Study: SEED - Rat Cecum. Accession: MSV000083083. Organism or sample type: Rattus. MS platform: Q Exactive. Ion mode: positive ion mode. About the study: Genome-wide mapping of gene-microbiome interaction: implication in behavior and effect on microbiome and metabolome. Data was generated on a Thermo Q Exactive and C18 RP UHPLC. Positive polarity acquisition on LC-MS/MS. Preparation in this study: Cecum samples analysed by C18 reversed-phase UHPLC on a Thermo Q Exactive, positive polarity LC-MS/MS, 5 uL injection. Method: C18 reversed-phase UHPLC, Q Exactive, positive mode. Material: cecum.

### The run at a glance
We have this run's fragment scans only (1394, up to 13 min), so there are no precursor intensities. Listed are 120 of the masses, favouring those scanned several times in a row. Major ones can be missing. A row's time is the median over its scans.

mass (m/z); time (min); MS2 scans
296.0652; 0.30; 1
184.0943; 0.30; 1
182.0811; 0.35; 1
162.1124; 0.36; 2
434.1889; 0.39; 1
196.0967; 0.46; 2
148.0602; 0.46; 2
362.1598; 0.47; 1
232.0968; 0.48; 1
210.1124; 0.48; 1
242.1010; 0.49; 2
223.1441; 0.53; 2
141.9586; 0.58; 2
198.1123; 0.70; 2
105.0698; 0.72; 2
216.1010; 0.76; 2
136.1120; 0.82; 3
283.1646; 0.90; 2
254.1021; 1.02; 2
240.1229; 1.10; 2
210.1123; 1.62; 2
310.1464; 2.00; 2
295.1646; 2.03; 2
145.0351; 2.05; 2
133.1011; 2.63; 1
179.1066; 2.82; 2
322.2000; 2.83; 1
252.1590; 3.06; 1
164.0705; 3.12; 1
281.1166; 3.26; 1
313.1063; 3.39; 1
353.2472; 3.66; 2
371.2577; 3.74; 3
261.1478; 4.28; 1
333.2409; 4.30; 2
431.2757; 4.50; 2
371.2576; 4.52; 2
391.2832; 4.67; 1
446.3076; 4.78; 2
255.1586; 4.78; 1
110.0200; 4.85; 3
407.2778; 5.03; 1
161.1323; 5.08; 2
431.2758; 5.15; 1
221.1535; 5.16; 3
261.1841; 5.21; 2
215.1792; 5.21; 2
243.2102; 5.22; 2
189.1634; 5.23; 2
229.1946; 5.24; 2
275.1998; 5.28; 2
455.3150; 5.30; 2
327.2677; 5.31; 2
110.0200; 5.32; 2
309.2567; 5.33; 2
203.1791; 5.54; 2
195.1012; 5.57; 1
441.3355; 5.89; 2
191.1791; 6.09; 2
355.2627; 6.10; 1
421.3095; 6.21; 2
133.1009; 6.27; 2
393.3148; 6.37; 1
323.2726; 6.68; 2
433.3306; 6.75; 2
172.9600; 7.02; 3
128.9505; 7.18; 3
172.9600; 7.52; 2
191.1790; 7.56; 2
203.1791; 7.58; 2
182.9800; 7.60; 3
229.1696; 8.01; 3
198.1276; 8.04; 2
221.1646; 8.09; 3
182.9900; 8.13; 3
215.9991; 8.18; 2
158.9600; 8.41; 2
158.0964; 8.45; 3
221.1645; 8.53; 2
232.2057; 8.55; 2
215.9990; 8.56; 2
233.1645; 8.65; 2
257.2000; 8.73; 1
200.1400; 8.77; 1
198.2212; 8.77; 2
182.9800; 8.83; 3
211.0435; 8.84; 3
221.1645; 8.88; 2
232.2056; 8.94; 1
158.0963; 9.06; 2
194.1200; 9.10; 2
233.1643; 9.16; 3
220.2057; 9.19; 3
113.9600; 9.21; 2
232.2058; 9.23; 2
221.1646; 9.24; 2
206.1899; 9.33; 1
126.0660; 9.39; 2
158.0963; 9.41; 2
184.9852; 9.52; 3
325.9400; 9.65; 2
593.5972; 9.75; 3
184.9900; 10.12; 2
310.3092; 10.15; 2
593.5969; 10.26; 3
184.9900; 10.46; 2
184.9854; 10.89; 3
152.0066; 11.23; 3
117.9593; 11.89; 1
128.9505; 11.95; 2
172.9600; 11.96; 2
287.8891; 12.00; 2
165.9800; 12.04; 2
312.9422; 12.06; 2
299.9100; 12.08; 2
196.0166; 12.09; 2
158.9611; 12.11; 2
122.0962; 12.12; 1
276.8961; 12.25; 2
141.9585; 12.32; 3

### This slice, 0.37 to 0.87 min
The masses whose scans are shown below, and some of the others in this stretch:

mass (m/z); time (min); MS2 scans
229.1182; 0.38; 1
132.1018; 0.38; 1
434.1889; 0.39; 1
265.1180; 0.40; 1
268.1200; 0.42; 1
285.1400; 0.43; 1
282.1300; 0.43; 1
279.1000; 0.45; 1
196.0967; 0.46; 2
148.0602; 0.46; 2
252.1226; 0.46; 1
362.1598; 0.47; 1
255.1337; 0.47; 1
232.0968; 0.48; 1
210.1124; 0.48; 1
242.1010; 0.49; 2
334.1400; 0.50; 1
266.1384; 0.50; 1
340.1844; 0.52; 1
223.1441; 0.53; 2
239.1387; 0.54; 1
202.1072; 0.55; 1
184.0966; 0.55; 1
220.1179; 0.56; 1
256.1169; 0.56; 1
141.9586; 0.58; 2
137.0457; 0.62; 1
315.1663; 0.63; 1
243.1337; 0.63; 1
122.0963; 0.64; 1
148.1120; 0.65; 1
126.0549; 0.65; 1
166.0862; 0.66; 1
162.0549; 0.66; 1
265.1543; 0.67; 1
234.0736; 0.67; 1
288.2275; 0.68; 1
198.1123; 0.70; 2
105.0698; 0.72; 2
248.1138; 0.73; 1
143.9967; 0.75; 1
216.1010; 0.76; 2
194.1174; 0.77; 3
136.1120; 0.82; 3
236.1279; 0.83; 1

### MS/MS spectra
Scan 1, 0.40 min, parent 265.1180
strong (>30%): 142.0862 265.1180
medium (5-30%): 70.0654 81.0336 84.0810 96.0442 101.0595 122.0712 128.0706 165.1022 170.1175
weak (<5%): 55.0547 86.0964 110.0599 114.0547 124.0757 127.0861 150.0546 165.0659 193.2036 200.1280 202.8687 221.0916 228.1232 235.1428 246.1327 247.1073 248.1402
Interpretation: The ion is C13H17N2O4+. Estimated probability 0.99.
Annotated peaks:
  m/z 55.0547 C4H7+
  m/z 70.0654 C4H8N+
  m/z 81.0336 C5H5O+
  m/z 84.0810 C5H10N+
  m/z 86.0964 C5H12N+
  m/z 96.0442 C5H6NO+
  m/z 101.0595 C5H9O2+
  m/z 110.0599 C6H8NO+
  m/z 114.0547 C5H8NO2+
  m/z 124.0757 C7H10NO+
  m/z 127.0861 C6H11N2O+
  m/z 128.0706 C6H10NO2+
  m/z 142.0862 C7H12NO2+
  m/z 150.0546 C8H8NO2+
  m/z 165.0659 C8H9N2O2+
  m/z 165.1022 C9H13N2O+
  m/z 221.0916 C11H13N2O3+ loss of C2H4O
  m/z 247.1073 C13H15N2O3+ loss of H2O
  m/z 265.1180 C13H17N2O4+ (precursor)

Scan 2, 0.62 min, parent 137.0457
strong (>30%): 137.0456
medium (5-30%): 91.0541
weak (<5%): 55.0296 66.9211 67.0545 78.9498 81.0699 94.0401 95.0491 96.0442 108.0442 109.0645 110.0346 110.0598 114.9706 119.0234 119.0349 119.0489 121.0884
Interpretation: The ion is C5H5N4O+.

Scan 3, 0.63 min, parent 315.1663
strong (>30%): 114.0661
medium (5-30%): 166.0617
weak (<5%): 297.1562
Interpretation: C13H23N4O5+; most likely C13H22N4O5 as [M+H]+. No structure assigned. Estimated probability 0.86.
Annotated peaks:
  m/z 114.0661 C4H8N3O+
  m/z 166.0617 C7H8N3O2+
  m/z 297.1562 C13H21N4O4+ loss of H2O

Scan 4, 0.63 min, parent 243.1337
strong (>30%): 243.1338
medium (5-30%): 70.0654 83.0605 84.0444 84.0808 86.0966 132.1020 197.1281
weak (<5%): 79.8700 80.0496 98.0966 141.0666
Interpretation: The ion is C11H19N2O4+. Estimated probability 1.00. Class: Carboxylic acids and derivatives.
Annotated peaks:
  m/z 70.0654 C4H8N+
  m/z 80.0496 C5H6N+
  m/z 83.0605 C4H7N2+
  m/z 84.0444 C4H6NO+
  m/z 84.0808 C5H10N+
  m/z 86.0966 C5H12N+
  m/z 98.0966 C6H12N+
  m/z 132.1020 C6H14NO2+
  m/z 141.0666 C6H9N2O2+
  m/z 197.1281 C10H17N2O2+ loss of CH2O2
  m/z 243.1338 C11H19N2O4+ (precursor)

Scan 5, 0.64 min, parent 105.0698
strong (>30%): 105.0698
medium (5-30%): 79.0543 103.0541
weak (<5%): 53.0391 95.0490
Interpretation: The ion is C8H9+. Estimated probability 1.00.
Annotated peaks:
  m/z 53.0391 C4H5+ loss of C4H4
  m/z 79.0543 C6H7+ loss of C2H2
  m/z 105.0698 C8H9+ (precursor)

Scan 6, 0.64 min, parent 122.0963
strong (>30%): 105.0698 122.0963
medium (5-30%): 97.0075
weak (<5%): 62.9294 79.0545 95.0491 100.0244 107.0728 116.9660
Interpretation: The ion is C8H12N+. Estimated probability 1.00. Class: Benzene and substituted derivatives.
Annotated peaks:
  m/z 79.0545 C6H7+ loss of C2H5N
  m/z 105.0698 C8H9+ loss of NH3
  m/z 122.0963 C8H12N+ (precursor)

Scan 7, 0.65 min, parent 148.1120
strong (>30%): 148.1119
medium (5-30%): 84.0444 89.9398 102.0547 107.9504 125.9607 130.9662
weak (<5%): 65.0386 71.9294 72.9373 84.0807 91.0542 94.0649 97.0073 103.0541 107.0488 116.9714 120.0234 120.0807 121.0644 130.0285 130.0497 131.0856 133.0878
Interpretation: Ion formula probably C10H14N+. Another ion of the same compound would help confirm this.

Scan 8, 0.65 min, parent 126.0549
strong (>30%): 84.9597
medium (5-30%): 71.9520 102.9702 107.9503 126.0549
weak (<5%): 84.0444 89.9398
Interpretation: The ion is C6H8NO2+. This scan alone may not settle the call. Some main peaks are unassigned, so the spectrum may be mixed.

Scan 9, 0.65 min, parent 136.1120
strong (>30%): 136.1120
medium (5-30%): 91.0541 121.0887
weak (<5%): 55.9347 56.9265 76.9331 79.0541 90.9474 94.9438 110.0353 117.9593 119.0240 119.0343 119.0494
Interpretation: The ion is C9H14N+. Estimated probability 1.00.
Annotated peaks:
  m/z 79.0541 C6H7+ loss of C3H7N
  m/z 91.0541 C7H7+ loss of C2H7N
  m/z 121.0887 C8H11N+•
  m/z 136.1120 C9H14N+ (precursor)

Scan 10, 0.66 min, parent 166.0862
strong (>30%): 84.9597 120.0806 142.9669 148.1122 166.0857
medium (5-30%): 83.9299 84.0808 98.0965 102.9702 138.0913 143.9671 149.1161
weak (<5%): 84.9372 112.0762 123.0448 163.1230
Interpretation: The ion is C9H12NO2+. Some main peaks are unassigned, so the spectrum may be mixed.

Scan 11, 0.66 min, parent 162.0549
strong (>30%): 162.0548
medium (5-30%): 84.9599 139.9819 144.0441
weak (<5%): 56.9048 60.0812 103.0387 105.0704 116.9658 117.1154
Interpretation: The ion is C9H8NO2+.

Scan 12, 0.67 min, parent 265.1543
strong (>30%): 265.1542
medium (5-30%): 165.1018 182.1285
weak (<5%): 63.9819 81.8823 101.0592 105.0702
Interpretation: The ion is C14H21N2O3+. This scan alone may not settle the call. Estimated probability 0.96.
Annotated peaks:
  m/z 101.0592 C5H9O2+
  m/z 105.0702 C8H9+
  m/z 165.1018 C9H13N2O+
  m/z 265.1542 C14H21N2O3+ (precursor)

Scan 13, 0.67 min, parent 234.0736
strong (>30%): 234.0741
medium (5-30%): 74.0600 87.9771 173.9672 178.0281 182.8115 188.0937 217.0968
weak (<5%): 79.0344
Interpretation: Ion formula probably C10H13NNaO4+. Another ion of the same compound would help confirm this.

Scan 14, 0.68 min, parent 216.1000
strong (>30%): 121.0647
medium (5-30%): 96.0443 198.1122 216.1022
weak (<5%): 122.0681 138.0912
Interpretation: C13H14NO2+; most likely C13H13NO2 as [M+H]+. No structure assigned. Estimated probability 0.86.
Annotated peaks:
  m/z 96.0443 C5H6NO+
  m/z 121.0647 C8H9O+ loss of C5H5NO
  m/z 216.1022 C13H14NO2+ (precursor)

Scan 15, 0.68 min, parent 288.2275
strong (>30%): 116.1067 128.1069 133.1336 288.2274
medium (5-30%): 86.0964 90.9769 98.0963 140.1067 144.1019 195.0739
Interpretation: C14H30N3O3+; most likely C14H29N3O3 as [M+H]+. No structure assigned. Estimated probability 0.95. Class: Carboxylic acids and derivatives.
Annotated peaks:
  m/z 86.0964 C5H12N+
  m/z 98.0963 C6H12N+
  m/z 116.1067 C6H14NO+
  m/z 128.1069 C7H14NO+
  m/z 133.1336 C6H17N2O+
  m/z 140.1067 C8H14NO+
  m/z 144.1019 C7H14NO2+
  m/z 288.2274 C14H30N3O3+ (precursor)

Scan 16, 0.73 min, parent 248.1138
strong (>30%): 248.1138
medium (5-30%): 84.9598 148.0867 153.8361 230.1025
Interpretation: C11H14N5O2+; most likely C11H13N5O2 as [M+H]+. No structure assigned. This scan alone may not settle the call. Estimated probability 0.71.
Annotated peaks:
  m/z 148.0867 C8H10N3+
  m/z 230.1025 C11H12N5O+ loss of H2O
  m/z 248.1138 C11H14N5O2+ (precursor)

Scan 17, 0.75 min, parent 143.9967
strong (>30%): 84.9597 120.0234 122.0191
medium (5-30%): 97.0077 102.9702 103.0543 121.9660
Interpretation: Reads as inorganic or metal-containing ion. This scan alone may not settle the call. Estimated probability 0.78.

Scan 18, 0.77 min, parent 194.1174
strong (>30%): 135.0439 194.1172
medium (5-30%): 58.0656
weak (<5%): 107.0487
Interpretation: [M]+ of C11H16NO2; best candidate, uncertain: (4-carboxyphenyl)methyl-trimethylazanium, C[N+](C)(C)Cc1ccc(C(=O)O)cc1. Estimated probability 0.58.
Chance of each structure for C11H16NO2 [M]+:
  58% (4-carboxyphenyl)methyl-trimethylazanium, C[N+](C)(C)Cc1ccc(C(=O)O)cc1
  6% (3-carboxyphenyl)methyl-trimethylazanium, C[N+](C)(C)Cc1cccc(C(=O)O)c1
  36% not listed
Annotated peaks:
  m/z 58.0656 C3H8N+
  m/z 107.0487 C7H7O+ loss of C4H9NO
  m/z 135.0439 C8H7O2+ loss of C3H9N
  m/z 194.1172 C11H16NO2+ (precursor)

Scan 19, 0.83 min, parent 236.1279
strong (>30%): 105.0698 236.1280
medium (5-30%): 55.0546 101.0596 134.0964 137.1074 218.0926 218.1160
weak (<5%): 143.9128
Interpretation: The ion is C13H18NO3+. Estimated probability 0.99.
Annotated peaks:
  m/z 55.0546 C4H7+
  m/z 101.0596 C5H9O2+
  m/z 105.0698 C8H9+
  m/z 134.0964 C9H12N+
  m/z 218.0926 C13H14O3+•
  m/z 236.1280 C13H18NO3+ (precursor)

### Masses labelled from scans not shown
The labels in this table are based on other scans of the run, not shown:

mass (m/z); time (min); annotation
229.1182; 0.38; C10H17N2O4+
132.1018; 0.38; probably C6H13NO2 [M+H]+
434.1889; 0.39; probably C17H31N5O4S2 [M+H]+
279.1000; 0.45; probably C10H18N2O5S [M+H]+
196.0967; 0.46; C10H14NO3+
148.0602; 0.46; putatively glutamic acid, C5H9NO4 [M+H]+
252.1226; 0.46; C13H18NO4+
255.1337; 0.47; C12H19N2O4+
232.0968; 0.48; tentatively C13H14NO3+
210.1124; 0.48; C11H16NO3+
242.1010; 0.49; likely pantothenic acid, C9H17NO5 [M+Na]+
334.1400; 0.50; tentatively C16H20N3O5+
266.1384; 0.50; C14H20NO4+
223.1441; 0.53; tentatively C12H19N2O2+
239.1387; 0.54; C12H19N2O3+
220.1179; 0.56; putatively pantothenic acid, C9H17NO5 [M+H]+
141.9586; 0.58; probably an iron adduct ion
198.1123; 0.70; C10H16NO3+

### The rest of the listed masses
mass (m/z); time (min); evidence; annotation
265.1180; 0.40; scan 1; C13H17N2O4+
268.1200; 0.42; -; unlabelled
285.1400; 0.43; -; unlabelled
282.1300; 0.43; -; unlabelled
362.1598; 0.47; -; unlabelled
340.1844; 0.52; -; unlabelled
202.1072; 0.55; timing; probably [M+H-H2O]+ of the molecule that gives 220.1179 (putatively pantothenic acid)
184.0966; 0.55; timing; probably [M+H-2H2O]+ of the molecule that gives 220.1179 (putatively pantothenic acid)
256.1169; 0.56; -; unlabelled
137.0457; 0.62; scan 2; probably C5H5N4O+
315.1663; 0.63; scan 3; probably C13H22N4O5 [M+H]+
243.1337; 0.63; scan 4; C11H19N2O4+
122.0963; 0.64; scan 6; C8H12N+
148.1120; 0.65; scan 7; tentatively C10H14N+
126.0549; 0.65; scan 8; probably C6H8NO2+ (the spectrum may be mixed)
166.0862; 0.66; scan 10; probably C9H12NO2+ (the spectrum may be mixed)
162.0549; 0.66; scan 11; probably C9H8NO2+
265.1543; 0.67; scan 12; probably C14H21N2O3+
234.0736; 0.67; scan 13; tentatively C10H13NNaO4+
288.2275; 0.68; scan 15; probably C14H29N3O3 [M+H]+
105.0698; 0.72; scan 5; C8H9+
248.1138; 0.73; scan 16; probably C11H13N5O2 [M+H]+
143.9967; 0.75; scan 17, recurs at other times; probably an inorganic or metal-containing ion (perhaps background, or a peak's tail)
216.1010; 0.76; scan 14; probably C13H13NO2 [M+H]+
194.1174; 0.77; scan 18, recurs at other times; tentatively (4-carboxyphenyl)methyl-trimethylazanium, C11H16NO2 [M]+, usually a lab contaminant (perhaps background, or a peak's tail)
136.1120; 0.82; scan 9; C9H14N+
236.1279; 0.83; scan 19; C13H18NO3+

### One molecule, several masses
- At 0.56 min, 3 masses probably come from one molecule, putatively pantothenic acid (C9H17NO5): 220.1179 [M+H]+, 202.1072 [M+H-H2O]+ and 184.0966 [M+H-2H2O]+.